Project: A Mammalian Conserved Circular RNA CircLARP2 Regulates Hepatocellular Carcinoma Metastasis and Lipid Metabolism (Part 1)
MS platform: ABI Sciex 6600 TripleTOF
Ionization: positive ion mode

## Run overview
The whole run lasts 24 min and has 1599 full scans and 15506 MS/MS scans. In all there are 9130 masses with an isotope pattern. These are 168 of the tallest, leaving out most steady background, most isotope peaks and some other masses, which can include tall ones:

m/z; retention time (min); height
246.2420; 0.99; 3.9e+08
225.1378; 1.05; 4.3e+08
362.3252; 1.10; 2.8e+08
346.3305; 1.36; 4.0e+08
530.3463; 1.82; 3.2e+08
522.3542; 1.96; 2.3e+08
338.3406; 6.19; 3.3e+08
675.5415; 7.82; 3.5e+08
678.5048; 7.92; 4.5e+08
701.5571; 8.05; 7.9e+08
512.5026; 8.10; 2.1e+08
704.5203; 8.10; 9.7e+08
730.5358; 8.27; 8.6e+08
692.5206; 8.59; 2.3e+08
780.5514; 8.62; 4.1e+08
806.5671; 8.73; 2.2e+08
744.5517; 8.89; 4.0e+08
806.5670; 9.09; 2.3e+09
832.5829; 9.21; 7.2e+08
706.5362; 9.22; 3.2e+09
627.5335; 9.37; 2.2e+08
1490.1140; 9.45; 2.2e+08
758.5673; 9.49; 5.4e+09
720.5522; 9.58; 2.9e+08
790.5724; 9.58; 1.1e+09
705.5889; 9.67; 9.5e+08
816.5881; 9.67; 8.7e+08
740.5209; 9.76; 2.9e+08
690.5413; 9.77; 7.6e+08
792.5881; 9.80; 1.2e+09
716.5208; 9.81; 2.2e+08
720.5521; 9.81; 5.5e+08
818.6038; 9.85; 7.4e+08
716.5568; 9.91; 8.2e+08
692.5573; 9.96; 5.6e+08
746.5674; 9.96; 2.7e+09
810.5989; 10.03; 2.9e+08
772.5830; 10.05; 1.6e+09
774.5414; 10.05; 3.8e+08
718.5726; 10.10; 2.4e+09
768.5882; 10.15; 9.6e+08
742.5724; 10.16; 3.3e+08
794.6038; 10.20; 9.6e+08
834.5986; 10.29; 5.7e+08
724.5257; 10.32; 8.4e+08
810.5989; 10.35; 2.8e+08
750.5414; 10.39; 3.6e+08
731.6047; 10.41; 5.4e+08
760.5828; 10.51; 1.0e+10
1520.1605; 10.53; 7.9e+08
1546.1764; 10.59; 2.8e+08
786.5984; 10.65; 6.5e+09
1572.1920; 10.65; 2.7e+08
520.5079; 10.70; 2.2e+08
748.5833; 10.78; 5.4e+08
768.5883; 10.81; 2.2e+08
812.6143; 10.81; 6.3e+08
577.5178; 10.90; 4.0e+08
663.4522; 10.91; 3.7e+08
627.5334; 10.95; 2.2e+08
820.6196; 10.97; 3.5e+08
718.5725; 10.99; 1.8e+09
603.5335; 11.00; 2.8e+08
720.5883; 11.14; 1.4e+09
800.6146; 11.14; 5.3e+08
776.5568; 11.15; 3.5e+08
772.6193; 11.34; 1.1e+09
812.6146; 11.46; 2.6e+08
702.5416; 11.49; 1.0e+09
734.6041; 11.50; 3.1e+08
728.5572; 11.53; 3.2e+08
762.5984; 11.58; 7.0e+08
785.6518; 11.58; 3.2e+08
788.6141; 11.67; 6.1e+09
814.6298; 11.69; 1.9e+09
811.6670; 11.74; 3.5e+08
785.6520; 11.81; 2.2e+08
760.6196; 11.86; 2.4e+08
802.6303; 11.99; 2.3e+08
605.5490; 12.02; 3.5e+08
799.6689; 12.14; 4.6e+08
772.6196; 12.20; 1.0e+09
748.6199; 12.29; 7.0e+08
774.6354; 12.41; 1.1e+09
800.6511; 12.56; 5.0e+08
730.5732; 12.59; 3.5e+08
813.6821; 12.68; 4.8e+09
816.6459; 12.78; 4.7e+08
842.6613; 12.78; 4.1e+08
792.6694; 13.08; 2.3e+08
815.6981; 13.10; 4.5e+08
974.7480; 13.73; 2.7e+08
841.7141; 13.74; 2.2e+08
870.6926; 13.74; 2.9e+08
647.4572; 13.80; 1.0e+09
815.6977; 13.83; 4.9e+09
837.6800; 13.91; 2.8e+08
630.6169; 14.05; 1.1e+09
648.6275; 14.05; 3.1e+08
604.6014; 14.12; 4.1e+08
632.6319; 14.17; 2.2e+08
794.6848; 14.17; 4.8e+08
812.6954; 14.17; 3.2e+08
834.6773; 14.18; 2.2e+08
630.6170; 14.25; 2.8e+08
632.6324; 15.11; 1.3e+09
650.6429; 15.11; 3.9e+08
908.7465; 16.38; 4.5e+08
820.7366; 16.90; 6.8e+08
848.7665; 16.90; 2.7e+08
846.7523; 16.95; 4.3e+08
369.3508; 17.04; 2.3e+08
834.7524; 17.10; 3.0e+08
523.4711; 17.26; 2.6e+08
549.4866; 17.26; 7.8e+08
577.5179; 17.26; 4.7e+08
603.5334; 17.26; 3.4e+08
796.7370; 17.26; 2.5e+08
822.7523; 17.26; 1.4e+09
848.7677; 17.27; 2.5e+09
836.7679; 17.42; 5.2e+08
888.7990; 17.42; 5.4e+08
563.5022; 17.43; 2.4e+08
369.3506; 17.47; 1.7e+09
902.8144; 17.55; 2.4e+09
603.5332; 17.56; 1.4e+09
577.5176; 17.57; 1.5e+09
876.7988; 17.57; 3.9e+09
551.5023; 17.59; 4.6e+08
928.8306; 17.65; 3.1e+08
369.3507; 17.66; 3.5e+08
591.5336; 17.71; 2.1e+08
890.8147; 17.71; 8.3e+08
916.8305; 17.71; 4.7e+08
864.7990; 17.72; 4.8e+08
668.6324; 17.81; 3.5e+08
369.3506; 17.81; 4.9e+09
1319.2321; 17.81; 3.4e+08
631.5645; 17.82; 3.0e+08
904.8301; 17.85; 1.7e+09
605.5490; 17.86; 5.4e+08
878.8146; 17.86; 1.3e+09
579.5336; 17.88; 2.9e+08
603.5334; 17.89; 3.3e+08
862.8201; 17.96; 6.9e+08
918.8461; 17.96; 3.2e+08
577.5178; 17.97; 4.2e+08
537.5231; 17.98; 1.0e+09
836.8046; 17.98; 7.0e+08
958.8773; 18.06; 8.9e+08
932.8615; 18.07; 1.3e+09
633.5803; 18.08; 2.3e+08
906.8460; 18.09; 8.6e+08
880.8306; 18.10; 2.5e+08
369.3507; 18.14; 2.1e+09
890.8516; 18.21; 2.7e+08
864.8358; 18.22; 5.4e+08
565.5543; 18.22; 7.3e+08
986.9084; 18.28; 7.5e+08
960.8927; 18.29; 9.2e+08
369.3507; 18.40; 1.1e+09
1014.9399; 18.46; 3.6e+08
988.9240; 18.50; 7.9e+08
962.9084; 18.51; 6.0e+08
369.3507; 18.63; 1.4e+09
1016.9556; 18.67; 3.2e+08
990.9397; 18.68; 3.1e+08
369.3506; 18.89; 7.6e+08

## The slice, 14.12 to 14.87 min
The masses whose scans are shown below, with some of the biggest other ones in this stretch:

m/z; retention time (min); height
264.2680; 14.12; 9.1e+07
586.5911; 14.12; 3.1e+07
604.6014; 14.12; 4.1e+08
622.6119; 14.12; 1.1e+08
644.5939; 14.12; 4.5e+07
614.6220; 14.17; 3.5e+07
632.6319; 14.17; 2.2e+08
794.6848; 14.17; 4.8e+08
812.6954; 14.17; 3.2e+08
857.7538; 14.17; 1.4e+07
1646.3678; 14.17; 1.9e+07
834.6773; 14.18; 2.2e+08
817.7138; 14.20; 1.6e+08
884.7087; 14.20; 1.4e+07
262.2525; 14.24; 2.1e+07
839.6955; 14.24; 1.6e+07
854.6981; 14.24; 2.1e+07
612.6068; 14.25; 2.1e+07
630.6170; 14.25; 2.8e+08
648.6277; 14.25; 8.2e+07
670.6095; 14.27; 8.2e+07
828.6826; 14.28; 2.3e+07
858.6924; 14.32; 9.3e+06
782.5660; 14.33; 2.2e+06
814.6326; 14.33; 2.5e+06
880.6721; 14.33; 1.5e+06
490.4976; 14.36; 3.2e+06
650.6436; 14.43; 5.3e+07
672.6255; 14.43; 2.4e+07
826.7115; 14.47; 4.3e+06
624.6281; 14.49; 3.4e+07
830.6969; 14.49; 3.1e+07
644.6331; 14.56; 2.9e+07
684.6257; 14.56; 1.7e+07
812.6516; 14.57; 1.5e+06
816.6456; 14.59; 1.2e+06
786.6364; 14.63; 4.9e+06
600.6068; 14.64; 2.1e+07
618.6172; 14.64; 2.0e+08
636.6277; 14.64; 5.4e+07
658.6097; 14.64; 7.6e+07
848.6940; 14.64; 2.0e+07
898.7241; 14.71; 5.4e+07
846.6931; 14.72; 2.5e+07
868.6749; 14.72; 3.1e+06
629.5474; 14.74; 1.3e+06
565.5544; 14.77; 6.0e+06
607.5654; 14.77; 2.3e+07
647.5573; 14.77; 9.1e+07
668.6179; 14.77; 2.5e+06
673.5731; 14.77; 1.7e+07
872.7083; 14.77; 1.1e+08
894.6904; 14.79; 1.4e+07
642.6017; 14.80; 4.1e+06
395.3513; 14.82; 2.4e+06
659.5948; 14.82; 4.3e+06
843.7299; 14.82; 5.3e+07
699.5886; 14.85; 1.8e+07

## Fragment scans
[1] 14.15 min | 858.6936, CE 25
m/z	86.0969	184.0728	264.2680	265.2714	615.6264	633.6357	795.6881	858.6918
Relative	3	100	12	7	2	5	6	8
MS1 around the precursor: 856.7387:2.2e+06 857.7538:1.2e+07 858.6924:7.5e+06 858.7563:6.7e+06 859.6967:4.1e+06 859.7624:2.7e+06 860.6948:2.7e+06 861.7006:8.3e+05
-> Level 3: PC 41:1 | C49H96NO8P | [M+H]+. Sum composition; the individual chains are not resolved.
Assigned peaks:
184.0728 = C5H15NO4P+
264.2680 = C18H34N+
633.6357 = C46H81+
858.6918 = precursor

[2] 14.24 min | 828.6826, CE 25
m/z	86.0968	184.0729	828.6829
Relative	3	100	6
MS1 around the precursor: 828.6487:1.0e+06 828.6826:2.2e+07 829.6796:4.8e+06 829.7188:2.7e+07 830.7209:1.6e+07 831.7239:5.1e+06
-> Likely formula C48H94NO7P ([M+H]+, ion C48H95NO7P+). Estimated probability 1.00. Class: Glycerophospholipids.
Assigned peaks:
184.0729 = C5H15NO4P+
828.6829 = precursor

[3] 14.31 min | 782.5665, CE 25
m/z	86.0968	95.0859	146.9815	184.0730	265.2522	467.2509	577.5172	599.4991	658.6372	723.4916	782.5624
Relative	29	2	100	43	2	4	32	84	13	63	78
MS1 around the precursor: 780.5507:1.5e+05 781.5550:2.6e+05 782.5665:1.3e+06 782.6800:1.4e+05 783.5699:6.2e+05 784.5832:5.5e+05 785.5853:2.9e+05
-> C42H82NO8P, seen as [M+Na]+: PC 34:1.
Assigned peaks:
86.0968 = C5H12N+
146.9815 = C2H5NaO4P+
577.5172 = C35H70NaO4+
723.4916 = C39H73NaO8P+ (loss of C3H9N)
782.5624 = precursor

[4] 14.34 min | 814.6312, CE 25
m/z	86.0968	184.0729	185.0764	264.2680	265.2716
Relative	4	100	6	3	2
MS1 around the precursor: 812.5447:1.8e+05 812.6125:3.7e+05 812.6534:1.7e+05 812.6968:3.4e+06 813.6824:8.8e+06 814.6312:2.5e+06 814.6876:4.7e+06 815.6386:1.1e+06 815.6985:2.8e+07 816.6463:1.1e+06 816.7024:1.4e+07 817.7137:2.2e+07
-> Likely formula C46H88NO8P ([M+H]+, ion C46H89NO8P+). Estimated probability 0.99.
Assigned peaks:
184.0729 = C5H15NO4P+

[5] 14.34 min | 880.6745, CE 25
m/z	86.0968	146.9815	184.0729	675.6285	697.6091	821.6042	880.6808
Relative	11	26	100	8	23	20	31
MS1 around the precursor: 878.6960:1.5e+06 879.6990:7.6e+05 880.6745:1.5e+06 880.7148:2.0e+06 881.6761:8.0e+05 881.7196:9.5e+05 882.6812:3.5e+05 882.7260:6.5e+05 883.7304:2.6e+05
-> Appears at about the same time as scan 1, and the two masses fit one molecule, C49H96NO8P, as [M+H]+ there and [M+Na]+ here. So this ion is probably C49H96NNaO8P+.
Assigned peaks:
86.0968 = C5H12N+
146.9815 = C2H5NaO4P+
697.6091 = C44H82NaO4+
821.6042 = C46H87NaO8P+ (loss of C3H9N)
880.6808 = precursor

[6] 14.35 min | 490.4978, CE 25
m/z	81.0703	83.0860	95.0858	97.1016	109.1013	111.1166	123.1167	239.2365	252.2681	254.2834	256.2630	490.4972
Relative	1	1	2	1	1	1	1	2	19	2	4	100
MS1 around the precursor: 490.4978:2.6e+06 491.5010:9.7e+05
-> The ion is best explained as C33H64NO+.
Assigned peaks:
81.0703 = C6H9+
83.0860 = C6H11+
95.0858 = C7H11+
97.1016 = C7H13+
109.1013 = C8H13+
239.2365 = C16H31O+
252.2681 = C17H34N+
254.2834 = C17H36N+
256.2630 = C16H34NO+
490.4972 = precursor

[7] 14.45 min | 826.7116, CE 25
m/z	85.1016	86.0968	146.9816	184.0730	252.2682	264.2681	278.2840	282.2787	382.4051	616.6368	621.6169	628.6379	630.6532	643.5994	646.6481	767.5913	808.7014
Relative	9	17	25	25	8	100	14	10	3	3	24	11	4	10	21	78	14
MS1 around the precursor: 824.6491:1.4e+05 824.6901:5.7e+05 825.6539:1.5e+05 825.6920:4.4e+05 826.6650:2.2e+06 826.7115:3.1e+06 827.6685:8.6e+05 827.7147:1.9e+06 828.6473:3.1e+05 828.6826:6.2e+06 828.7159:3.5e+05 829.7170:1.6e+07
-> Level 3: HexCer 18:1;O2/25:0 | C49H95NO8 | [M+H]+.
Assigned peaks:
85.1016 = C6H13+
252.2682 = C17H34N+
264.2681 = C18H34N+
278.2840 = C19H36N+
282.2787 = C18H36NO+
621.6169 = C41H81O3+
628.6379 = C43H82NO+
646.6481 = C43H84NO2+
808.7014 = C49H94NO7+ (loss of H2O)

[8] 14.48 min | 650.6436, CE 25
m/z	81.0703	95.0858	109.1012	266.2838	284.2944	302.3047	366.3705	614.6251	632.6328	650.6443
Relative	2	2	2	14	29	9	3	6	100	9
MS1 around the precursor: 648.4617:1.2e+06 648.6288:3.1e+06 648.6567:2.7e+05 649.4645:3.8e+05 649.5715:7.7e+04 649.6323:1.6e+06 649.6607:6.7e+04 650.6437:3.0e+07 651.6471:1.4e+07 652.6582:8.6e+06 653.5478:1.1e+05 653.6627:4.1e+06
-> Composition C42H84NO3+; not identified further. Estimated probability 1.00.
Assigned peaks:
266.2838 = C18H36N+
284.2944 = C18H38NO+
302.3047 = C18H40NO2+
614.6251 = C42H80NO+ (loss of 2 H2O)
632.6328 = C42H82NO2+ (loss of H2O)
650.6443 = precursor

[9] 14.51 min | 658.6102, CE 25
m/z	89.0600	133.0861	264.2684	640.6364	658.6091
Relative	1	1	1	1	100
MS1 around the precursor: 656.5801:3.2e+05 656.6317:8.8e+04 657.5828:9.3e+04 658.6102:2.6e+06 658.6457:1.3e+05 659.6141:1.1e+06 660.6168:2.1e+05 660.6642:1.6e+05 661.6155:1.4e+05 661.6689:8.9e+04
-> Lipid Cer 41:1;O2 (C41H81NO3, [M+Na]+); chains and positions are not fixed. Another ion of the same compound would help confirm this. Estimated probability 0.91.
Assigned peaks:
264.2684 = C18H34N+
658.6091 = precursor

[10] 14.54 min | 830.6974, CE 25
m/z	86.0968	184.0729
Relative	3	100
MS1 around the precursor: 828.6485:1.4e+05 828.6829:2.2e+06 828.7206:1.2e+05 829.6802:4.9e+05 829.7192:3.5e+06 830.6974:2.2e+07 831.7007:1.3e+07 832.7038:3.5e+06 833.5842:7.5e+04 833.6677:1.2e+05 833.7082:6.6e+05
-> Lipid PC O-40:1 (C48H96NO7P, [M+H]+); chains and positions are not fixed. Estimated probability 0.95.
Assigned peaks:
184.0729 = C5H15NO4P+

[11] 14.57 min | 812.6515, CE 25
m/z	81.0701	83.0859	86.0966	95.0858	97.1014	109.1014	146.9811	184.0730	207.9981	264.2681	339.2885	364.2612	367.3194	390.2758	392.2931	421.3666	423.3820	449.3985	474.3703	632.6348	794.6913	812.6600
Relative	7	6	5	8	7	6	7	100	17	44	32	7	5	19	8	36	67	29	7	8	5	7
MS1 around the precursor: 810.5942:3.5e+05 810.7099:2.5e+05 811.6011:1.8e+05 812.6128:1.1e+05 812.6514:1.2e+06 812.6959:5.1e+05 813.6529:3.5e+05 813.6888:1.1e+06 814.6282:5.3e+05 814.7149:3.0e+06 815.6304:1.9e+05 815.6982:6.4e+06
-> Likely formula C47H90NO7P ([M+H]+, ion C47H91NO7P+). Estimated probability 0.92. Class: Glycerophospholipids.
Assigned peaks:
81.0701 = C6H9+
83.0859 = C6H11+
86.0966 = C5H12N+
95.0858 = C7H11+
97.1014 = C7H13+
109.1014 = C8H13+
184.0730 = C5H15NO4P+
264.2681 = C18H34N+
339.2885 = C21H39O3+
364.2612 = C18H39NO4P+
390.2758 = C20H41NO4P+
392.2931 = C20H43NO4P+
421.3666 = C27H49O3+
449.3985 = C29H53O3+
474.3703 = C26H53NO4P+
632.6348 = C42H82NO2+
812.6600 = precursor

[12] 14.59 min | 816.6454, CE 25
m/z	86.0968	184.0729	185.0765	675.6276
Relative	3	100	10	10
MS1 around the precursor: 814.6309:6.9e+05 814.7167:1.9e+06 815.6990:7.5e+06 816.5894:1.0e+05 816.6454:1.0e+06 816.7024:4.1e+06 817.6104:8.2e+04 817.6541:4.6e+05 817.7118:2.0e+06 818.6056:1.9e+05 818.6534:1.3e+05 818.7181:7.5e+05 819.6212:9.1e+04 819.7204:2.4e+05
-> Composition C46H91NO8P+; not identified further. Estimated probability 1.00.
Assigned peaks:
184.0729 = C5H15NO4P+
675.6276 = C44H83O4+

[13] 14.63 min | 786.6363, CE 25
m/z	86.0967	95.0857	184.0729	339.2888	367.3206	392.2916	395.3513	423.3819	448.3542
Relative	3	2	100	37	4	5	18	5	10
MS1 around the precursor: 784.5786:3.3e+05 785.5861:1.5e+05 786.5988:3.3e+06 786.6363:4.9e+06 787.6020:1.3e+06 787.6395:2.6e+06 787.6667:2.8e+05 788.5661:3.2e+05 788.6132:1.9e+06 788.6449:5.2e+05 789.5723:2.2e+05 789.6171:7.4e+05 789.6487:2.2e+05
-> Composition C45H89NO7P+; not identified further. Estimated probability 0.95.
Assigned peaks:
184.0729 = C5H15NO4P+
339.2888 = C21H39O3+
392.2916 = C20H43NO4P+
395.3513 = C25H47O3+
448.3542 = C24H51NO4P+

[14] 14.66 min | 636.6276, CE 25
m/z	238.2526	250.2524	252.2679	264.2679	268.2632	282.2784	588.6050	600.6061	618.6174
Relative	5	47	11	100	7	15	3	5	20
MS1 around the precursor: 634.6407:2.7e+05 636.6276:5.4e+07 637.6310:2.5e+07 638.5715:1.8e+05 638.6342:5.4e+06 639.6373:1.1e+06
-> Appears at about the same time as scan 9, and together they fit one molecule, C41H81NO3, as [M+Na]+ there and [M+H]+ here. ceramide; Cer 41:1;O2; C41H81NO3; [M+H]+.
Assigned peaks:
238.2526 = C16H32N+
250.2524 = C17H32N+
252.2679 = C17H34N+
264.2679 = C18H34N+
268.2632 = C17H34NO+
282.2784 = C18H36NO+
618.6174 = C41H80NO2+ (loss of H2O)

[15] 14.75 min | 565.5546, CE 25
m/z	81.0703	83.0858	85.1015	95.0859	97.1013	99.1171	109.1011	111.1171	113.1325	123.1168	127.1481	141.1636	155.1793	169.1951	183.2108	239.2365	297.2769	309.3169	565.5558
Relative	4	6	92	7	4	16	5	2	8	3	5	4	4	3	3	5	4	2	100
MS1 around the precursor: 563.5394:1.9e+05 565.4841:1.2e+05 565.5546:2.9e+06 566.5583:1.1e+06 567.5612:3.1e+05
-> Best ion formula, uncertain: C37H73O3+. Another ion of the same compound would help confirm this. Estimated probability 0.88.
Assigned peaks:
81.0703 = C6H9+
83.0858 = C6H11+
85.1015 = C6H13+
95.0859 = C7H11+
97.1013 = C7H13+
99.1171 = C7H15+
109.1011 = C8H13+
113.1325 = C8H17+
127.1481 = C9H19+
141.1636 = C10H21+
155.1793 = C11H23+
239.2365 = C16H31O+
565.5558 = precursor

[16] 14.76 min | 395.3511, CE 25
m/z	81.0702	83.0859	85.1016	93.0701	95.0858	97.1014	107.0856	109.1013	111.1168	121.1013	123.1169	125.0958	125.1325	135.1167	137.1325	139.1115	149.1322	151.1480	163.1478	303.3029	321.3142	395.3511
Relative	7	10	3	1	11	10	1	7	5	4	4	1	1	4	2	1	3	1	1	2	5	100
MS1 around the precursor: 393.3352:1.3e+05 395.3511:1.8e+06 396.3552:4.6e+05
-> Composition C25H47O3+; not identified further. Estimated probability 1.00. Class: Glycerolipids.
Assigned peaks:
81.0702 = C6H9+
83.0859 = C6H11+
85.1016 = C6H13+
93.0701 = C7H9+
95.0858 = C7H11+
97.1014 = C7H13+
107.0856 = C8H11+
109.1013 = C8H13+
111.1168 = C8H15+
121.1013 = C9H13+
123.1169 = C9H15+
125.0958 = C8H13O+
125.1325 = C9H17+
135.1167 = C10H15+
137.1325 = C10H17+
139.1115 = C9H15O+
149.1322 = C11H17+
151.1480 = C11H19+
163.1478 = C12H19+
395.3511 = precursor

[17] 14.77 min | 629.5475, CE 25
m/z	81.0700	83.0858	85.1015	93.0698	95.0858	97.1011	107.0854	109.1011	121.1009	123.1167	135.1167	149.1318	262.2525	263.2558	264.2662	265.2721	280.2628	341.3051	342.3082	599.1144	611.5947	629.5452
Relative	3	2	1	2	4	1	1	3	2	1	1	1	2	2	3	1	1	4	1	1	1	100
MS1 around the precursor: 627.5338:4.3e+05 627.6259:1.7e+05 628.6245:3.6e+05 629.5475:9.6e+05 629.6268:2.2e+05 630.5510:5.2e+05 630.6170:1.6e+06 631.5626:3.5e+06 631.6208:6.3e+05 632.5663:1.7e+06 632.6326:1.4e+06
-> Composition C39H74NaO4+; not identified further. Another ion of the same compound would help confirm this. Estimated probability 0.98.
Assigned peaks:
81.0700 = C6H9+
83.0858 = C6H11+
85.1015 = C6H13+
93.0698 = C7H9+
95.0858 = C7H11+
97.1011 = C7H13+
107.0854 = C8H11+
109.1011 = C8H13+
121.1009 = C9H13+
123.1167 = C9H15+
135.1167 = C10H15+
149.1318 = C11H17+
341.3051 = C21H41O3+
629.5452 = precursor

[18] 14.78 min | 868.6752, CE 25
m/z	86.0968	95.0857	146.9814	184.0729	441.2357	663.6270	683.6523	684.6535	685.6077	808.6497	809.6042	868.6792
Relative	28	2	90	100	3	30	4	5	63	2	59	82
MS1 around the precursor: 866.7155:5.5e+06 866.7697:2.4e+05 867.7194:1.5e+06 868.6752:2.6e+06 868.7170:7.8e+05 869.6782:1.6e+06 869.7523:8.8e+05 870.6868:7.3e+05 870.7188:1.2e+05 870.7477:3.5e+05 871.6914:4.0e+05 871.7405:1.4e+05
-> Composition C48H96NNaO8P+; not identified further. Estimated probability 0.94.
Assigned peaks:
86.0968 = C5H12N+
146.9814 = C2H5NaO4P+
809.6042 = C45H87NaO8P+ (loss of C3H9N)
868.6792 = precursor

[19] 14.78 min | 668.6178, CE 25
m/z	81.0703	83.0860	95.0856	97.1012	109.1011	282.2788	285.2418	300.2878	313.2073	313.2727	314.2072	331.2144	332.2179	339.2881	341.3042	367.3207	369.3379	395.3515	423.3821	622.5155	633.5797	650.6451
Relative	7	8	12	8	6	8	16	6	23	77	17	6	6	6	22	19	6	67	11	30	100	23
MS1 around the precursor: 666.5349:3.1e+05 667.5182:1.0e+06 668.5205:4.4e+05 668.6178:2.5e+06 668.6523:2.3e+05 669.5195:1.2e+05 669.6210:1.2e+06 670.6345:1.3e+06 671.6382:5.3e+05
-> Lipid: DG 16:0_22:1 (C41H78O5, [M+NH4]+).
Assigned peaks:
81.0703 = C6H9+
83.0860 = C6H11+
95.0856 = C7H11+
97.1012 = C7H13+
109.1011 = C8H13+
282.2788 = C18H36NO+
285.2418 = C17H33O3+
341.3042 = C21H41O3+
367.3207 = C23H43O3+
395.3515 = C25H47O3+

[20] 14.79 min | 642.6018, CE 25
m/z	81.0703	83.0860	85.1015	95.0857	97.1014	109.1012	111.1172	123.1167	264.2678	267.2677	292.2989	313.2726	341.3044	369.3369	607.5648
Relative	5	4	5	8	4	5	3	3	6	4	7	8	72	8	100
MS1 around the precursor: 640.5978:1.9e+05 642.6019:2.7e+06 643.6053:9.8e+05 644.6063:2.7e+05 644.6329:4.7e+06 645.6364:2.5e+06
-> The fragments point to diacylglycerol: DG 18:0_18:0, C39H76O5, [M+NH4]+.
Assigned peaks:
81.0703 = C6H9+
85.1015 = C6H13+
95.0857 = C7H11+
97.1014 = C7H13+
109.1012 = C8H13+
264.2678 = C18H34N+
267.2677 = C18H35O+
341.3044 = C21H41O3+
369.3369 = C23H45O3+
607.5648 = C39H75O4+ (loss of H2O + NH3)

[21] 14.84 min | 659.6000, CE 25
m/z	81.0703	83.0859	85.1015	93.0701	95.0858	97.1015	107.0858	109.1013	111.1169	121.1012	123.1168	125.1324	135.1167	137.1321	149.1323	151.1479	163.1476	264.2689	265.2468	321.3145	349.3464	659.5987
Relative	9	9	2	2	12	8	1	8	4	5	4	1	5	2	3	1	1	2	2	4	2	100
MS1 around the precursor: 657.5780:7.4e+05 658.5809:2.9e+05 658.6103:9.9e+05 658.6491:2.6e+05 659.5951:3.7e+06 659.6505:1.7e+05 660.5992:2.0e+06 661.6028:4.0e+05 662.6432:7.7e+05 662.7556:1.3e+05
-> Small ions: 151.1479 C11H19+, 149.1323 C11H17+, 137.1321 C10H17+, 135.1167 C10H15+, 125.1324 C9H17+, 123.1168 C9H15+, 121.1012 C9H13+, 111.1169 C8H15+, 109.1013 C8H13+, 107.0858 C8H11+, 97.1015 C7H13+, 95.0858 C7H11+, 93.0701 C7H9+, 85.1015 C6H13+, 83.0859 C6H11+, 81.0703 C6H9+.

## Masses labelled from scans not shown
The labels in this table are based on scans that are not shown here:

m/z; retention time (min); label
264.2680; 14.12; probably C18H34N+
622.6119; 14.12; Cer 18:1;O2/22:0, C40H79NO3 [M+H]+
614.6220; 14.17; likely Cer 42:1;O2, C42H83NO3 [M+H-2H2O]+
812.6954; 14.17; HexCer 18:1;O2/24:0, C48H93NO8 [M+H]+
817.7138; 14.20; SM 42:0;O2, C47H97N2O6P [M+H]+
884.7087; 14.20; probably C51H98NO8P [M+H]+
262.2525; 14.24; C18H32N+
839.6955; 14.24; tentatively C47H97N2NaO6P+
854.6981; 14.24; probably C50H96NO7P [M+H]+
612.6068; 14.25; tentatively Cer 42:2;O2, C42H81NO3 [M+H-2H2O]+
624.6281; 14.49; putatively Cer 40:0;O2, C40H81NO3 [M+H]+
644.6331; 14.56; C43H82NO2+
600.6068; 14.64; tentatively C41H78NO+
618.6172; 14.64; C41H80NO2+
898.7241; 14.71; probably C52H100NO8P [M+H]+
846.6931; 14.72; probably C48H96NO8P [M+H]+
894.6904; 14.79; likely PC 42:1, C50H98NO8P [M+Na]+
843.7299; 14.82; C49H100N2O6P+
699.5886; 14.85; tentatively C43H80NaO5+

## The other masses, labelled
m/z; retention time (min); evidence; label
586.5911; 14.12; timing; probably [M+H-2H2O]+ of the molecule that gives 622.6119 (Cer 18:1;O2/22:0)
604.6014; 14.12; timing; probably [M+H-H2O]+ of the molecule that gives 622.6119 (Cer 18:1;O2/22:0)
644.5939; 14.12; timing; probably [M+Na]+ of the molecule that gives 622.6119 (Cer 18:1;O2/22:0)
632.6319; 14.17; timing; probably [M+H-H2O]+ of the molecule that gives 614.6220 (likely Cer 42:1;O2)
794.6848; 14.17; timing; probably [M+H-H2O]+ of the molecule that gives 812.6954 (HexCer 18:1;O2/24:0)
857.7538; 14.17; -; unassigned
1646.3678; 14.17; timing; probably [2M+Na]+ of the molecule that gives 812.6954 (HexCer 18:1;O2/24:0)
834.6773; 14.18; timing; probably [M+Na]+ of the molecule that gives 812.6954 (HexCer 18:1;O2/24:0)
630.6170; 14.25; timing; probably [M+H-H2O]+ of the molecule that gives 612.6068 (tentatively Cer 42:2;O2)
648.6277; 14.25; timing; probably [M+H]+ of the molecule that gives 612.6068 (tentatively Cer 42:2;O2)
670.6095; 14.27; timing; probably [M+Na]+ of the molecule that gives 612.6068 (tentatively Cer 42:2;O2)
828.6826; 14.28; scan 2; probably C48H94NO7P [M+H]+
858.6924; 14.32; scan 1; PC 41:1, C49H96NO8P [M+H]+
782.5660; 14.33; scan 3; putatively PC 34:1, C42H82NO8P [M+Na]+
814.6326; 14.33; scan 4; probably C46H88NO8P [M+H]+
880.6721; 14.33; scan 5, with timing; probably [M+Na]+ of the molecule that gives 858.6924 (PC 41:1)
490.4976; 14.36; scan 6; C33H64NO+
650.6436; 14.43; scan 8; C42H84NO3+
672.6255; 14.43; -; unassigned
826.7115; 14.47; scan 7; HexCer 18:1;O2/25:0, C49H95NO8 [M+H]+
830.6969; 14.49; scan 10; PC O-40:1, C48H96NO7P [M+H]+
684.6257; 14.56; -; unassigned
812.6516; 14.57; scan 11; probably C47H90NO7P [M+H]+
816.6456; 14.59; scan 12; C46H91NO8P+
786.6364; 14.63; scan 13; C45H89NO7P+
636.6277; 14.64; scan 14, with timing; probably [M+H]+ of the molecule that gives 658.6097 (likely Cer 41:1;O2)
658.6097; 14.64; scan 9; likely Cer 41:1;O2, C41H81NO3 [M+Na]+
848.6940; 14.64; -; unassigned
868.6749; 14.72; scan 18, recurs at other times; C48H96NNaO8P+ (perhaps background, or a peak's tail)
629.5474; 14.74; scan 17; probably C39H74NaO4+
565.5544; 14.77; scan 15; tentatively C37H73O3+
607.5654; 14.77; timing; probably [M+H-H2O]+ of the molecule that gives 642.6017 (DG 18:0_18:0)
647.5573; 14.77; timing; probably [M+Na]+ of the molecule that gives 642.6017 (DG 18:0_18:0)
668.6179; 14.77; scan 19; DG 16:0_22:1, C41H78O5 [M+NH4]+
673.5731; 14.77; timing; probably [M+Na]+ of the molecule that gives 668.6179 (DG 16:0_22:1)
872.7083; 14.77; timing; probably [M+H]+ of the molecule that gives 894.6904 (likely PC 42:1)
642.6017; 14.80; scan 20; DG 18:0_18:0, C39H76O5 [M+NH4]+
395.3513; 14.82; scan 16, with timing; C25H47O3+, probably an in-source fragment of the molecule that gives 668.6179 (DG 16:0_22:1)
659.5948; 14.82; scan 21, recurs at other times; unassigned (perhaps background, or a peak's tail)

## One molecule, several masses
- At 14.12 min, 4 masses probably come from one molecule, Cer 18:1;O2/22:0 (C40H79NO3): 622.6119 [M+H]+, 644.5939 [M+Na]+, 604.6014 [M+H-H2O]+ and 586.5911 [M+H-2H2O]+.
- At 14.17 min, 4 masses probably come from one molecule, HexCer 18:1;O2/24:0 (C48H93NO8): 812.6954 [M+H]+, 834.6773 [M+Na]+, 794.6848 [M+H-H2O]+ and 1646.3678 [2M+Na]+.
- At 14.17 min, 2 masses probably come from one molecule, likely Cer 42:1;O2 (C42H83NO3): 614.6220 [M+H-2H2O]+ and 632.6319 [M+H-H2O]+.
- At 14.25 min, 4 masses probably come from one molecule, tentatively Cer 42:2;O2 (C42H81NO3): 612.6068 [M+H-2H2O]+, 648.6277 [M+H]+, 670.6095 [M+Na]+ and 630.6170 [M+H-H2O]+.
- At 14.32 min, 2 masses probably come from one molecule, PC 41:1 (C49H96NO8P): 858.6924 [M+H]+ and 880.6721 [M+Na]+.
- At 14.64 min, 2 masses probably come from one molecule, likely Cer 41:1;O2 (C41H81NO3): 658.6097 [M+Na]+ and 636.6277 [M+H]+.
- At 14.77 min, 3 masses probably come from one molecule, DG 16:0_22:1 (C41H78O5): 668.6179 [M+NH4]+, 673.5731 [M+Na]+ and 395.3513 fragment.
- At 14.79 min, 2 masses probably come from one molecule, likely PC 42:1 (C50H98NO8P): 894.6904 [M+Na]+ and 872.7083 [M+H]+.
- At 14.80 min, 3 masses probably come from one molecule, DG 18:0_18:0 (C39H76O5): 642.6017 [M+NH4]+, 647.5573 [M+Na]+ and 607.5654 [M+H-H2O]+.